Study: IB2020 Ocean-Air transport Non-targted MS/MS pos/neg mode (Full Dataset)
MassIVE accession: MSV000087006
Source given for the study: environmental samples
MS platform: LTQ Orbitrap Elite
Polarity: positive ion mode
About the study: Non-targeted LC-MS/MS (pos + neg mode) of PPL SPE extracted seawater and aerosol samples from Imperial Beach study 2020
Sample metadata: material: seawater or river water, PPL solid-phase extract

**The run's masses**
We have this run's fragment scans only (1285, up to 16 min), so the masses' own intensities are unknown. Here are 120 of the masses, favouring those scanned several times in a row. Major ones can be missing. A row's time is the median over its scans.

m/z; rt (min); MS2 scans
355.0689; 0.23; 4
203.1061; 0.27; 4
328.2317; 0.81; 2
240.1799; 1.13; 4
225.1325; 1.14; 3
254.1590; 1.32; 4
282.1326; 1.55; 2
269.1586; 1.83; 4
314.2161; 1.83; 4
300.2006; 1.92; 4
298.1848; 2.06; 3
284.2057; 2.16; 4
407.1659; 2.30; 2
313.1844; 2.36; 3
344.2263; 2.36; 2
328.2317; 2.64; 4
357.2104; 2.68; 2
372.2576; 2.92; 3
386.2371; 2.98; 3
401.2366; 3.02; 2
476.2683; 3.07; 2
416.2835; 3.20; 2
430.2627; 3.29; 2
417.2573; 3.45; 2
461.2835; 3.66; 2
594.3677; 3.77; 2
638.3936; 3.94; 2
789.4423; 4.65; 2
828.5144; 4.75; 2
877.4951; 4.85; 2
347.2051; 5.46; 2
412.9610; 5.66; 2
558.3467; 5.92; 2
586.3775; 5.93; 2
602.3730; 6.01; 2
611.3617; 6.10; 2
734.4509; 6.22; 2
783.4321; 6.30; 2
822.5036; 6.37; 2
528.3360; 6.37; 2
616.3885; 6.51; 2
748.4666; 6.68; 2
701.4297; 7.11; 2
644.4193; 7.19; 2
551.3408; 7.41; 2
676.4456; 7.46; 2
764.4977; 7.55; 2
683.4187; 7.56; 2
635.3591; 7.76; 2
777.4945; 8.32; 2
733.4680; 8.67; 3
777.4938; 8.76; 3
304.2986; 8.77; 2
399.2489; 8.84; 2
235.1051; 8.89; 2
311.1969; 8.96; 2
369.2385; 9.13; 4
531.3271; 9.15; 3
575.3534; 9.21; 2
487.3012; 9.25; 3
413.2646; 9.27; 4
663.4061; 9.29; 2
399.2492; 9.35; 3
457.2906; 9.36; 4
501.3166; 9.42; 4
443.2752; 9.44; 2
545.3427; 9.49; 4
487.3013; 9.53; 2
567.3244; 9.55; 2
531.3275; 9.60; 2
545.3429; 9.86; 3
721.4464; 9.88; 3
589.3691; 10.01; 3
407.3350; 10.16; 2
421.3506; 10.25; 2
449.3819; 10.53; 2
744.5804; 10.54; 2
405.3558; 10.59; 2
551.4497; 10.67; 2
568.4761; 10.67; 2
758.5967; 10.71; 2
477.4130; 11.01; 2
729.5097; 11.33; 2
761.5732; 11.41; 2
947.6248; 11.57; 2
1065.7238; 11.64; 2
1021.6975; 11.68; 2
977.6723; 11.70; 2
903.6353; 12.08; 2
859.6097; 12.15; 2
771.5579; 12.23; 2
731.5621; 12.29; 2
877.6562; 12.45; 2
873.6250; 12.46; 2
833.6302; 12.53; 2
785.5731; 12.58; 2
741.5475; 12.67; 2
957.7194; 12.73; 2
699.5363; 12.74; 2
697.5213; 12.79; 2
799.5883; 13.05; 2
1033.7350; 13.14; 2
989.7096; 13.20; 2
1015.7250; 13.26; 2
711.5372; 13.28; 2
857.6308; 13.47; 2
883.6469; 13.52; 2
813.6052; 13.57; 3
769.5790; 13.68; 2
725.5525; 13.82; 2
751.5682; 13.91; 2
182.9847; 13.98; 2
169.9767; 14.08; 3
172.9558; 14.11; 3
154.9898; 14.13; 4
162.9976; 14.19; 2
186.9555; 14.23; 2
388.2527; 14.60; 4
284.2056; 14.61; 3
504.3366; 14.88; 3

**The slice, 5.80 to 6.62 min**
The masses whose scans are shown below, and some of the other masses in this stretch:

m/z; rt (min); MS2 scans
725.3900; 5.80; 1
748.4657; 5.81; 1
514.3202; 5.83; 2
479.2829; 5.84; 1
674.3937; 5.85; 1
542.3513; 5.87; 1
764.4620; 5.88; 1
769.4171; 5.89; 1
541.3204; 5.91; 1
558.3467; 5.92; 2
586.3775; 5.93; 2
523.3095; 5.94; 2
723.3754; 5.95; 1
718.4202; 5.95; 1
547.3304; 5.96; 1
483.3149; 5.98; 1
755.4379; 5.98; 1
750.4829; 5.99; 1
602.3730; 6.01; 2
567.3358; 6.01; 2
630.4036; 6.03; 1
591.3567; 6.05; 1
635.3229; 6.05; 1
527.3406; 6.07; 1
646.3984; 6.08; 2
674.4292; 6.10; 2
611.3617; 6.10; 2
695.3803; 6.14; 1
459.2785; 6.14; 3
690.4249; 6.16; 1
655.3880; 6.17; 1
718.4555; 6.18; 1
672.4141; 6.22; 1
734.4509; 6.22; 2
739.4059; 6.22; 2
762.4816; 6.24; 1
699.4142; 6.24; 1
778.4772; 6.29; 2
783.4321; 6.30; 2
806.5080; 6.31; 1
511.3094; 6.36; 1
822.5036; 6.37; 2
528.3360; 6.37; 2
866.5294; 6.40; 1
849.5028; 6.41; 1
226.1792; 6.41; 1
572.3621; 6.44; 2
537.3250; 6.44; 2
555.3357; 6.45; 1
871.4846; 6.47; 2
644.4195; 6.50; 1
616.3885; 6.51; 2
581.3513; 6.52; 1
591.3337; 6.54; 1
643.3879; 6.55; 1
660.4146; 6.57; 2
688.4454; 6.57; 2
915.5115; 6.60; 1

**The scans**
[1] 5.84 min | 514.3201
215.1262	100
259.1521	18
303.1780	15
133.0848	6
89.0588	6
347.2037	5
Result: C23H48NO11+; most likely C23H44O11 as [M+NH4]+. No structure assigned.
Peak formulas, by exact mass:
- 259.1521 C13H23O5+
- 215.1262 C11H19O4+
- 89.0588 C4H9O2+
Chance of each structure for C23H44O11 [M+NH4]+:
- 0.15 O=C(O)CCCCCCCC(=O)OCCOCCOCCOCCOCCOCCOCCO (in silico)
- 0.07 O=C(CCCCCCCC(=O)OCCOCCOCCOCCO)OCCOCCOCCO (in silico)
- 0.78 none of these

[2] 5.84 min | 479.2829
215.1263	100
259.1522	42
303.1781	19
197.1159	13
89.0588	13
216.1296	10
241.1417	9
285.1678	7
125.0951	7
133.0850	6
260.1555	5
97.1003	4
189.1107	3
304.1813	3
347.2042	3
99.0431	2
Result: Comes out with scan 1, and together they fit one molecule, C23H44O11, as [M+NH4]+ there and [M+H-H2O]+ here. That would make the ion C23H43O10+.
Peak formulas, by exact mass:
- 303.1781 C15H27O6+ loss of C8H16O4
- 285.1678 C15H25O5+ loss of C8H18O5
- 259.1522 C13H23O5+
- 241.1417 C13H21O4+
- 215.1263 C11H19O4+
- 197.1159 C11H17O3+
- 125.0951 C8H13O+
- 89.0588 C4H9O2+
Chance of each structure for C23H42O10 [M+H]+:
- 0.22 O=C1CCCCCCCC(=O)OCCOCCOCCOCCOCCOCCOCCO1 (in silico)
- 0.78 none of these

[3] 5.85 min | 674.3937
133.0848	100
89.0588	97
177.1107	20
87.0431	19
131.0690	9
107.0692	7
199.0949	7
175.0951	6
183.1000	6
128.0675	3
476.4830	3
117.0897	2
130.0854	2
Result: Candidate ion formulas, none certain: C30H60NO15+, score 0.79. If right, neutral C30H56O15, [M+NH4]+. Assuming C30H60NO15+: assigned ions: 199.0949 C10H15O4+, 183.1000 C10H15O3+, 177.1107 C8H17O4+, 175.0951 C8H15O4+, 131.0690 C6H11O3+, 107.0692 C4H11O3+, 89.0588 C4H9O2+, 87.0431 C4H7O2+. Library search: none.

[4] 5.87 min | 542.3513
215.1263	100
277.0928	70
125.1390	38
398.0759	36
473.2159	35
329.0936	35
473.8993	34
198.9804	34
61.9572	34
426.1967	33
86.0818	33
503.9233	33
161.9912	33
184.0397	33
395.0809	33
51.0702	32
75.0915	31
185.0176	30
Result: The ion is C25H52NO11+. A better scan would help confirm this.

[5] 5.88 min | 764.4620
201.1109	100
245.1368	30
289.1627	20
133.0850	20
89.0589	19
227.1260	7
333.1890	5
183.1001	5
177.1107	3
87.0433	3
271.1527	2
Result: C34H70NO17+; most likely C34H66O17 as [M+NH4]+. No structure assigned.
Peak formulas, by exact mass:
- 333.1890 C16H29O7+
- 289.1627 C14H25O6+
- 245.1368 C12H21O5+
- 227.1260 C12H19O4+
- 201.1109 C10H17O4+
- 183.1001 C10H15O3+
- 89.0589 C4H9O2+
Chance of each structure for C34H66O17 [M+NH4]+:
- 0.15 O=C(O)CCCCCCC(=O)OCCOCCOCCOCCOCCOCCOCCOCCOCCOCCOCCOCCOCCO (in silico)
- 0.85 none of these

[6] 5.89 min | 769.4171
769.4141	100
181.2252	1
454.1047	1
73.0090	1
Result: Appears at about the same time as scan 5, and together they fit one molecule, C34H66O17, as [M+NH4]+ there and [M+Na]+ here. So this ion is probably C34H66NaO17+.

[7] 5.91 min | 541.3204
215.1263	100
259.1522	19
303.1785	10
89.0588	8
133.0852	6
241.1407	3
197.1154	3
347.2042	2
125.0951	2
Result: C25H49O12+; most likely C25H48O12 as [M+H]+. No structure assigned.
Peak formulas, by exact mass:
- 303.1785 C15H27O6+
- 259.1522 C13H23O5+
- 215.1263 C11H19O4+
- 89.0588 C4H9O2+
Chance of each structure for C25H48O12 [M+H]+:
- 0.09 O=C(CCCCCCCC(=O)OCCOCCOCCOCCO)OCCOCCOCCOCCO (in silico)
- 0.07 O=C(O)CCCCCCCC(=O)OCCOCCOCCOCCOCCOCCOCCOCCO (in silico)
- 0.84 none of these

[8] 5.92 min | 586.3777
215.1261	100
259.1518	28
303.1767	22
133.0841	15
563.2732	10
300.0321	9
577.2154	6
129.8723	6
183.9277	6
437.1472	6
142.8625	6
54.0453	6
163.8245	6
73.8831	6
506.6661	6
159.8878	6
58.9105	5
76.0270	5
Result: Candidate ion formulas, none certain: C27H56NO12+, score 0.09. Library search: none.

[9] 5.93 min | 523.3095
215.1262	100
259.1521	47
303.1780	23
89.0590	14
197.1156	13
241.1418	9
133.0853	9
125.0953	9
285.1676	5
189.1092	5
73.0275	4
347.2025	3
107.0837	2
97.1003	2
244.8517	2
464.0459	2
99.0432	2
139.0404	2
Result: Appears at about the same time as scan 7, and together they fit one molecule, C25H48O12, as [M+H]+ there and [M+H-H2O]+ here. The ion is then C25H47O11+.
Peak formulas, by exact mass:
- 303.1780 C15H27O6+
- 285.1676 C15H25O5+
- 259.1521 C13H23O5+
- 241.1418 C13H21O4+
- 215.1262 C11H19O4+
- 197.1156 C11H17O3+
- 125.0953 C8H13O+
- 89.0590 C4H9O2+

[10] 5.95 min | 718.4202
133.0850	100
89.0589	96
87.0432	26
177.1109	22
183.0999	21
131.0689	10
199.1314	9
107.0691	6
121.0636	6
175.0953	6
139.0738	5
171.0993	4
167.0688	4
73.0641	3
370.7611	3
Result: Candidate ion formulas, none certain: C32H64NO16+, score 0.55. If right, neutral C32H60O16, [M+NH4]+. Assuming C32H64NO16+: assigned ions: 199.1314 C11H19O3+, 183.0999 C10H15O3+, 177.1109 C8H17O4+, 175.0953 C8H15O4+, 171.0993 C9H15O3+, 167.0688 C9H11O3+, 139.0738 C8H11O2+, 131.0689 C6H11O3+, 121.0636 C8H9O+, 107.0691 C4H11O3+, 89.0589 C4H9O2+, 87.0432 C4H7O2+. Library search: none.

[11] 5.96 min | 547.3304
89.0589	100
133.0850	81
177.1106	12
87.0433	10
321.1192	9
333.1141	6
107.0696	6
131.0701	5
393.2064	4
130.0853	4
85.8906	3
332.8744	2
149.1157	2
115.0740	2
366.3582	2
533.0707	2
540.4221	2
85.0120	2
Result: [M+H]+ of C24H50O13, probably dodecaethylene glycol, OCCOCCOCCOCCOCCOCCOCCOCCOCCOCCOCCOCCO.
Peak formulas, by exact mass:
- 177.1106 C8H17O4+
- 131.0701 C6H11O3+
- 107.0696 C4H11O3+
- 89.0589 C4H9O2+
- 87.0433 C4H7O2+
Chance of each structure for C24H50O13 [M+H]+:
- 0.82 dodecaethylene glycol, OCCOCCOCCOCCOCCOCCOCCOCCOCCOCCOCCOCCO
- 0.18 none of these

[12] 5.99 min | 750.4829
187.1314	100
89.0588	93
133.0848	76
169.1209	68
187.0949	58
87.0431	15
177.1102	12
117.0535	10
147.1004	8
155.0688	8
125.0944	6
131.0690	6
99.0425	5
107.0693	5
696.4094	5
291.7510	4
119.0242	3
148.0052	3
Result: Tentative composition C34H72NO16+.
Peak formulas, by exact mass:
- 187.1314 C10H19O3+
- 187.0949 C9H15O4+
- 177.1102 C8H17O4+
- 169.1209 C10H17O2+
- 155.0688 C8H11O3+
- 147.1004 C7H15O3+
- 131.0690 C6H11O3+
- 125.0944 C8H13O+
- 117.0535 C5H9O3+
- 107.0693 C4H11O3+
- 99.0425 C5H7O2+
- 89.0588 C4H9O2+
- 87.0431 C4H7O2+
Chance of each structure for C34H68O16 [M+NH4]+:
- 0.15 O=C(CCCCCCCO)OCCOCCOCCOCCOCCOCCOCCOCCOCCOCCOCCOCCOCCO (in silico)
- 0.85 none of these

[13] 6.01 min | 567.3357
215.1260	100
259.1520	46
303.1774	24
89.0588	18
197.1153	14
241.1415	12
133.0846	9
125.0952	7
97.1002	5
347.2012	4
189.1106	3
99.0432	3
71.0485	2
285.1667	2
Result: C27H51O12+; most likely C27H50O12 as [M+H]+. No structure assigned.
Peak formulas, by exact mass:
- 303.1774 C15H27O6+
- 259.1520 C13H23O5+
- 241.1415 C13H21O4+
- 215.1260 C11H19O4+
- 197.1153 C11H17O3+
- 125.0952 C8H13O+
- 97.1002 C7H13+
- 89.0588 C4H9O2+

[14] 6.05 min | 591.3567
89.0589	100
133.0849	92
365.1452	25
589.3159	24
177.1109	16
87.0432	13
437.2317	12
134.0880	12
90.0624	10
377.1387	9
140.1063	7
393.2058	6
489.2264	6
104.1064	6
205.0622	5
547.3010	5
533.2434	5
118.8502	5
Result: Tentative composition C26H55O14+. This ion alone may not settle the call.
Peak formulas, by exact mass:
- 177.1109 C8H17O4+
- 89.0589 C4H9O2+
- 87.0432 C4H7O2+

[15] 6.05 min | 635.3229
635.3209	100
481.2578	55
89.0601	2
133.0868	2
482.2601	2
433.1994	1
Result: Tentative composition C28H52NaO14+. This ion alone may not settle the call.
Peak formulas, by exact mass:
- 635.3209 C28H52NaO14+ precursor
- 481.2578 C20H42NaO11+ loss of C8H10O3

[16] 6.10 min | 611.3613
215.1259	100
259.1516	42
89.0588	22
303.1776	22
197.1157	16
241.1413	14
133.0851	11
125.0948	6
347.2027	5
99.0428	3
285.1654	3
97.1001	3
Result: Tentative composition C29H55O13+.
Peak formulas, by exact mass:
- 347.2027 C17H31O7+
- 303.1776 C15H27O6+
- 259.1516 C13H23O5+
- 241.1413 C13H21O4+
- 215.1259 C11H19O4+
- 197.1157 C11H17O3+
- 125.0948 C8H13O+
- 89.0588 C4H9O2+

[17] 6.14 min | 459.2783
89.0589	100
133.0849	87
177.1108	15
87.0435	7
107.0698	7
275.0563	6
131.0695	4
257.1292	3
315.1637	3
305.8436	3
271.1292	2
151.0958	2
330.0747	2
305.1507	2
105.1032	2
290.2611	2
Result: [M+H]+ of C20H42O11, probably decaethylene glycol, OCCOCCOCCOCCOCCOCCOCCOCCOCCOCCO.
Peak formulas, by exact mass:
- 177.1108 C8H17O4+
- 131.0695 C6H11O3+
- 107.0698 C4H11O3+
- 89.0589 C4H9O2+
- 87.0435 C4H7O2+
Chance of each structure for C20H42O11 [M+H]+:
- 0.71 decaethylene glycol, OCCOCCOCCOCCOCCOCCOCCOCCOCCOCCO
- 0.29 none of these

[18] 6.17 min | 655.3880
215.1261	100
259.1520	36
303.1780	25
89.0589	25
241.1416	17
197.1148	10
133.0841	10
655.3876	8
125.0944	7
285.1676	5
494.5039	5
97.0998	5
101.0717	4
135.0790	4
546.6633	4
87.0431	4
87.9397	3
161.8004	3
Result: Tentative composition C31H59O14+.
Peak formulas, by exact mass:
- 655.3876 C31H59O14+ precursor
- 303.1780 C15H27O6+
- 285.1676 C15H25O5+
- 259.1520 C13H23O5+
- 241.1416 C13H21O4+
- 215.1261 C11H19O4+
- 197.1148 C11H17O3+
- 125.0944 C8H13O+
- 97.0998 C7H13+
- 89.0589 C4H9O2+

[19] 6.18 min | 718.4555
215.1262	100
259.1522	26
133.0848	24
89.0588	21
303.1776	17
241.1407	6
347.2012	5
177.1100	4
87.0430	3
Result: C33H68NO15+; most likely C33H64O15 as [M+NH4]+. No structure assigned.
Peak formulas, by exact mass:
- 303.1776 C15H27O6+
- 259.1522 C13H23O5+
- 241.1407 C13H21O4+
- 215.1262 C11H19O4+
- 177.1100 C8H17O4+
- 89.0588 C4H9O2+

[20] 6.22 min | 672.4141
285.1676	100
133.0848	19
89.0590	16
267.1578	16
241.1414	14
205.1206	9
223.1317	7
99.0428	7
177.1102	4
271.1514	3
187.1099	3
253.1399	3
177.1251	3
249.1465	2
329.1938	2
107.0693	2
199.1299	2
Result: Candidate ion formulas, none certain: C31H62NO14+, score 0.82. If right, neutral C31H58O14, [M+NH4]+. Assuming C31H62NO14+: fragment formulas: 285.1676 C15H25O5+, 267.1578 C15H23O4+, 241.1414 C13H21O4+, 223.1317 C13H19O3+, 205.1206 C13H17O2+, 177.1102 C8H17O4+, 99.0428 C5H7O2+, 89.0590 C4H9O2+. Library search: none.

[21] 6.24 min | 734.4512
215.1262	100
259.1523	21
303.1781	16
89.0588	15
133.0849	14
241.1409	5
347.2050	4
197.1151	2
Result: C33H68NO16+; most likely C33H64O16 as [M+NH4]+. No structure assigned.
Peak formulas, by exact mass:
- 303.1781 C15H27O6+
- 259.1523 C13H23O5+
- 241.1409 C13H21O4+
- 215.1262 C11H19O4+
- 89.0588 C4H9O2+

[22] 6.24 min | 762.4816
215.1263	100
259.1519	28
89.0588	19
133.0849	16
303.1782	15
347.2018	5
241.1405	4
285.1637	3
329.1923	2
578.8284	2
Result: C35H72NO16+; most likely C35H68O16 as [M+NH4]+. No structure assigned.
Peak formulas, by exact mass:
- 303.1782 C15H27O6+
- 259.1519 C13H23O5+
- 215.1263 C11H19O4+
- 89.0588 C4H9O2+

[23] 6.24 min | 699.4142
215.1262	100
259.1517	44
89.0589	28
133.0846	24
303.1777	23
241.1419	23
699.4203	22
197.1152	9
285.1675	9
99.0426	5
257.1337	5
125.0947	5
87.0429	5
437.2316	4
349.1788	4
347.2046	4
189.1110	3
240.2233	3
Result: Comes out with scan 21, and together they fit one molecule, C33H64O16, as [M+NH4]+ there and [M+H-H2O]+ here. That would make the ion C33H63O15+.
Peak formulas, by exact mass:
- 303.1777 C15H27O6+
- 285.1675 C15H25O5+
- 259.1517 C13H23O5+
- 241.1419 C13H21O4+
- 215.1262 C11H19O4+
- 197.1152 C11H17O3+
- 125.0947 C8H13O+
- 99.0426 C5H7O2+
- 89.0589 C4H9O2+
- 87.0429 C4H7O2+

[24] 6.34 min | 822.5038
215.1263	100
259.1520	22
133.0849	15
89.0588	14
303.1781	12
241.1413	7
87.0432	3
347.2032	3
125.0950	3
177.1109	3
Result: C37H76NO18+; most likely C37H72O18 as [M+NH4]+. No structure assigned.
Peak formulas, by exact mass:
- 303.1781 C15H27O6+
- 259.1520 C13H23O5+
- 241.1413 C13H21O4+
- 215.1263 C11H19O4+
- 89.0588 C4H9O2+
Chance of each structure for C37H72O18 [M+NH4]+:
- 0.17 O=C(O)CCCCCCCC(=O)OCCOCCOCCOCCOCCOCCOCCOCCOCCOCCOCCOCCOCCOCCO (in silico)
- 0.83 none of these

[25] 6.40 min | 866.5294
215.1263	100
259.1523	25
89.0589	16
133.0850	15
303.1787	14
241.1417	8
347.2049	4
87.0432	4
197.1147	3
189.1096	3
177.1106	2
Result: C39H80NO19+; most likely C39H76O19 as [M+NH4]+. No structure assigned.
Peak formulas, by exact mass:
- 303.1787 C15H27O6+
- 259.1523 C13H23O5+
- 241.1417 C13H21O4+
- 215.1263 C11H19O4+
- 89.0589 C4H9O2+
Chance of each structure for C39H76O19 [M+NH4]+:
- 0.20 O=C(O)CCCCCCCC(=O)OCCOCCOCCOCCOCCOCCOCCOCCOCCOCCOCCOCCOCCOCCOCCO (in silico)
- 0.80 none of these

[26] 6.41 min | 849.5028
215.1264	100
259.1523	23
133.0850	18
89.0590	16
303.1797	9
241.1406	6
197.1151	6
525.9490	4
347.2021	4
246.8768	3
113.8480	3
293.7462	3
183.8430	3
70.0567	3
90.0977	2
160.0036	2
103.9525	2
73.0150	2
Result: Elutes with scan 25, and together they fit one molecule, C39H76O19, as [M+NH4]+ there and [M+H]+ here. So this ion is probably C39H77O19+.
Peak formulas, by exact mass:
- 259.1523 C13H23O5+
- 241.1406 C13H21O4+
- 215.1264 C11H19O4+
- 197.1151 C11H17O3+
- 89.0590 C4H9O2+

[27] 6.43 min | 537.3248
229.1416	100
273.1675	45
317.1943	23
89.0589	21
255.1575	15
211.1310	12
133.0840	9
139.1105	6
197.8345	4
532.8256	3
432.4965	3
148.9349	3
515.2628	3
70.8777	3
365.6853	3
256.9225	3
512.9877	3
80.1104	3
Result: The ion is C26H49O11+. This ion alone may not settle the call.
Peak formulas, by exact mass:
- 317.1943 C16H29O6+
- 273.1675 C14H25O5+
- 255.1575 C14H23O4+
- 229.1416 C12H21O4+
- 211.1310 C12H19O3+
- 139.1105 C9H15O+
- 89.0589 C4H9O2+

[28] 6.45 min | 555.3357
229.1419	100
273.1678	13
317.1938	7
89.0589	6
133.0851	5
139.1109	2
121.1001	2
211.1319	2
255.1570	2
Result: Tentatively O=C(CCCCCCCCC(=O)OCCOCCOCCOCCO)OCCOCCOCCOCCO or a related isomer (C26H50O12, [M+H]+).
Peak formulas, by exact mass:
- 317.1938 C16H29O6+
- 273.1678 C14H25O5+
- 229.1419 C12H21O4+
- 89.0589 C4H9O2+
Chance of each structure for C26H50O12 [M+H]+:
- 0.41 O=C(CCCCCCCCC(=O)OCCOCCOCCOCCO)OCCOCCOCCOCCO
- 0.08 O=C(O)CCCCCCCCC(=O)OCCOCCOCCOCCOCCOCCOCCOCCO (in silico)
- 0.51 none of these

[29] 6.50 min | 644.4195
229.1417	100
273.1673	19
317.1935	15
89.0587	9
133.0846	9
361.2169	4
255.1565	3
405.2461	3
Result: C30H62NO13+; most likely C30H58O13 as [M+NH4]+. No structure assigned.
Peak formulas, by exact mass:
- 317.1935 C16H29O6+
- 273.1673 C14H25O5+
- 229.1417 C12H21O4+
- 89.0587 C4H9O2+

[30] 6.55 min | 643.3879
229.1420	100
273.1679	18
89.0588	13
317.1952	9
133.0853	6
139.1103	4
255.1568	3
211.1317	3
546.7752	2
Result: The ion is C30H59O14+.
Peak formulas, by exact mass:
- 273.1679 C14H25O5+
- 229.1420 C12H21O4+
- 139.1103 C9H15O+
- 89.0588 C4H9O2+

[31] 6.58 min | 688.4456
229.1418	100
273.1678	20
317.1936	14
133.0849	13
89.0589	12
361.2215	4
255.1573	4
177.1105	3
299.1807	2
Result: C32H66NO14+; most likely C32H62O14 as [M+NH4]+. No structure assigned.
Peak formulas, by exact mass:
- 317.1936 C16H29O6+
- 273.1678 C14H25O5+
- 229.1418 C12H21O4+
- 89.0589 C4H9O2+

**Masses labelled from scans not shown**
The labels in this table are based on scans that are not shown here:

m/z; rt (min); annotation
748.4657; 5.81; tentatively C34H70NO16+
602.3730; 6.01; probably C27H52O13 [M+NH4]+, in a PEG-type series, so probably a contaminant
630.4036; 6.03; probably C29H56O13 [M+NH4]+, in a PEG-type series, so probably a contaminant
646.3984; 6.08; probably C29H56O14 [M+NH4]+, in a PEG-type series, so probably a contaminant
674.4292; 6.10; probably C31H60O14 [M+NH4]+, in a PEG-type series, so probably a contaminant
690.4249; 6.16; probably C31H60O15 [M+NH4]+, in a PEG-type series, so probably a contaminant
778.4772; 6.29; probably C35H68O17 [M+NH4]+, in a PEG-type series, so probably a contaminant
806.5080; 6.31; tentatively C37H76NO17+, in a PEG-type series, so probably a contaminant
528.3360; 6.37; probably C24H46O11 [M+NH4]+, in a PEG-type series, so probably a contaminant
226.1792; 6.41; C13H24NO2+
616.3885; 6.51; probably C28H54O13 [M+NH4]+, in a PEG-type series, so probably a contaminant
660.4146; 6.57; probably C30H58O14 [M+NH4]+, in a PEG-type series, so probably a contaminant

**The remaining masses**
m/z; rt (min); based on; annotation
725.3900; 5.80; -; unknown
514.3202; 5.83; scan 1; probably C23H44O11 [M+NH4]+, in a PEG-type series, so probably a contaminant
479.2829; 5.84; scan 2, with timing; probably [M+H-H2O]+ of the molecule that gives 514.3202 (C23H44O11), in a PEG-type series, so probably a contaminant
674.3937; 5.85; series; probably an ethoxylated polymer, in a series with steps of C2H4O
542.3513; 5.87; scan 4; probably C25H52NO11+, in a PEG-type series, so probably a contaminant
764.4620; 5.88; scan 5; probably C34H66O17 [M+NH4]+, in a PEG-type series, so probably a contaminant
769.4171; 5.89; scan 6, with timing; probably [M+Na]+ of the molecule that gives 764.4620 (C34H66O17), in a PEG-type series, so probably a contaminant
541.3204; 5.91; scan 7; probably C25H48O12 [M+H]+
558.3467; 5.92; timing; probably [M+NH4]+ of the molecule that gives 541.3204 (C25H48O12)
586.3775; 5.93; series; probably an ethoxylated polymer, in a series with steps of C2H4O
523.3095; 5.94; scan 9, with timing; probably [M+H-H2O]+ of the molecule that gives 541.3204 (C25H48O12)
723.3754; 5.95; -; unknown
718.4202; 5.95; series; probably an ethoxylated polymer, in a series with steps of C2H4O
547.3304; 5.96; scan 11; likely dodecaethylene glycol, C24H50O13 [M+H]+, usually a lab contaminant
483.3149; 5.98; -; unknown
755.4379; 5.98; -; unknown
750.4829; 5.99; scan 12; tentatively C34H72NO16+
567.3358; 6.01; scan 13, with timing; probably [M+H-H2O]+ of the molecule that gives 602.3730 (C27H52O13), in a PEG-type series, so probably a contaminant
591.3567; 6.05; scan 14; tentatively C26H55O14+
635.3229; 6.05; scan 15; tentatively C28H52NaO14+
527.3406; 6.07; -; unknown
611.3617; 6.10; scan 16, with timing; probably [M+H-H2O]+ of the molecule that gives 646.3984 (C29H56O14), in a PEG-type series, so probably a contaminant
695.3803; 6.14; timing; probably [M+Na]+ of the molecule that gives 690.4249 (C31H60O15), in a PEG-type series, so probably a contaminant
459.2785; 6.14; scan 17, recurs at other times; likely decaethylene glycol, C20H42O11 [M+H]+, usually a lab contaminant (perhaps background, or a peak's tail)
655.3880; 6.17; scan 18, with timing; probably [M+H-H2O]+ of the molecule that gives 690.4249 (C31H60O15), in a PEG-type series, so probably a contaminant
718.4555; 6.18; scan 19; probably C33H64O15 [M+NH4]+, in a PEG-type series, so probably a contaminant
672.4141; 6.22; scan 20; unknown
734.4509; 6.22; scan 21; probably C33H64O16 [M+NH4]+, in a PEG-type series, so probably a contaminant
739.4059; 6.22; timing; probably [M+Na]+ of the molecule that gives 734.4509 (C33H64O16), in a PEG-type series, so probably a contaminant
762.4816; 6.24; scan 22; probably C35H68O16 [M+NH4]+, in a PEG-type series, so probably a contaminant
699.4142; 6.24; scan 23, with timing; probably [M+H-H2O]+ of the molecule that gives 734.4509 (C33H64O16), in a PEG-type series, so probably a contaminant
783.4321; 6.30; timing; probably [M+Na]+ of the molecule that gives 778.4772 (C35H68O17), in a PEG-type series, so probably a contaminant
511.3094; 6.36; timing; probably [M+H]+ of the molecule that gives 528.3360 (C24H46O11), in a PEG-type series, so probably a contaminant
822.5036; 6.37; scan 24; probably C37H72O18 [M+NH4]+, in a PEG-type series, so probably a contaminant
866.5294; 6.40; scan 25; probably C39H76O19 [M+NH4]+, in a PEG-type series, so probably a contaminant
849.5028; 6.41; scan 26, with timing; probably [M+H]+ of the molecule that gives 866.5294 (C39H76O19), in a PEG-type series, so probably a contaminant
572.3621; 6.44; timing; probably [M+NH4]+ of the molecule that gives 555.3357 (tentatively O=C(CCCCCCCCC(=O)OCCOCCOCCOCCO)OCCOCCOCCOCCO or an isomer), usually a lab contaminant
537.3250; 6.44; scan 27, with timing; probably [M+H-H2O]+ of the molecule that gives 555.3357 (tentatively O=C(CCCCCCCCC(=O)OCCOCCOCCOCCO)OCCOCCOCCOCCO or an isomer), usually a lab contaminant
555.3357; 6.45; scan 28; tentatively O=C(CCCCCCCCC(=O)OCCOCCOCCOCCO)OCCOCCOCCOCCO or an isomer, C26H50O12 [M+H]+, usually a lab contaminant
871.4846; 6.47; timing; probably [M+Na]+ of the molecule that gives 866.5294 (C39H76O19), in a PEG-type series, so probably a contaminant
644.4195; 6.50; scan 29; probably C30H58O13 [M+NH4]+
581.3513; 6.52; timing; probably [M+H-H2O]+ of the molecule that gives 616.3885 (C28H54O13), in a PEG-type series, so probably a contaminant
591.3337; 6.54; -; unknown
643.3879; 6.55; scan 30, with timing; probably [M+H]+ of the molecule that gives 660.4146 (C30H58O14), in a PEG-type series, so probably a contaminant
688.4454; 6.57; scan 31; probably C32H62O14 [M+NH4]+
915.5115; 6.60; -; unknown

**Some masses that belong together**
- At 5.83 min, 2 masses probably come from one molecule, C23H44O11, in a PEG-type series, so probably a contaminant: 514.3202 [M+NH4]+ and 479.2829 [M+H-H2O]+.
- At 5.88 min, 2 masses probably come from one molecule, C34H66O17, in a PEG-type series, so probably a contaminant: 764.4620 [M+NH4]+ and 769.4171 [M+Na]+.
- At 5.91 min, 3 masses probably come from one molecule, C25H48O12: 541.3204 [M+H]+, 558.3467 [M+NH4]+ and 523.3095 [M+H-H2O]+.
- At 6.01 min, 2 masses probably come from one molecule, C27H52O13, in a PEG-type series, so probably a contaminant: 602.3730 [M+NH4]+ and 567.3358 [M+H-H2O]+.
- At 6.08 min, 2 masses probably come from one molecule, C29H56O14, in a PEG-type series, so probably a contaminant: 646.3984 [M+NH4]+ and 611.3617 [M+H-H2O]+.
- At 6.16 min, 3 masses probably come from one molecule, C31H60O15, in a PEG-type series, so probably a contaminant: 690.4249 [M+NH4]+, 695.3803 [M+Na]+ and 655.3880 [M+H-H2O]+.
- At 6.22 min, 3 masses probably come from one molecule, C33H64O16, in a PEG-type series, so probably a contaminant: 734.4509 [M+NH4]+, 739.4059 [M+Na]+ and 699.4142 [M+H-H2O]+.
- At 6.29 min, 2 masses probably come from one molecule, C35H68O17, in a PEG-type series, so probably a contaminant: 778.4772 [M+NH4]+ and 783.4321 [M+Na]+.
- At 6.37 min, 2 masses probably come from one molecule, C24H46O11, in a PEG-type series, so probably a contaminant: 528.3360 [M+NH4]+ and 511.3094 [M+H]+.
- At 6.40 min, 3 masses probably come from one molecule, C39H76O19, in a PEG-type series, so probably a contaminant: 866.5294 [M+NH4]+, 849.5028 [M+H]+ and 871.4846 [M+Na]+.
- At 6.45 min, 3 masses probably come from one molecule, tentatively O=C(CCCCCCCCC(=O)OCCOCCOCCOCCO)OCCOCCOCCOCCO or an isomer (C26H50O12), usually a lab contaminant: 555.3357 [M+H]+, 572.3621 [M+NH4]+ and 537.3250 [M+H-H2O]+.
- At 6.51 min, 2 masses probably come from one molecule, C28H54O13, in a PEG-type series, so probably a contaminant: 616.3885 [M+NH4]+ and 581.3513 [M+H-H2O]+.
- At 6.57 min, 2 masses probably come from one molecule, C30H58O14, in a PEG-type series, so probably a contaminant: 660.4146 [M+NH4]+ and 643.3879 [M+H]+.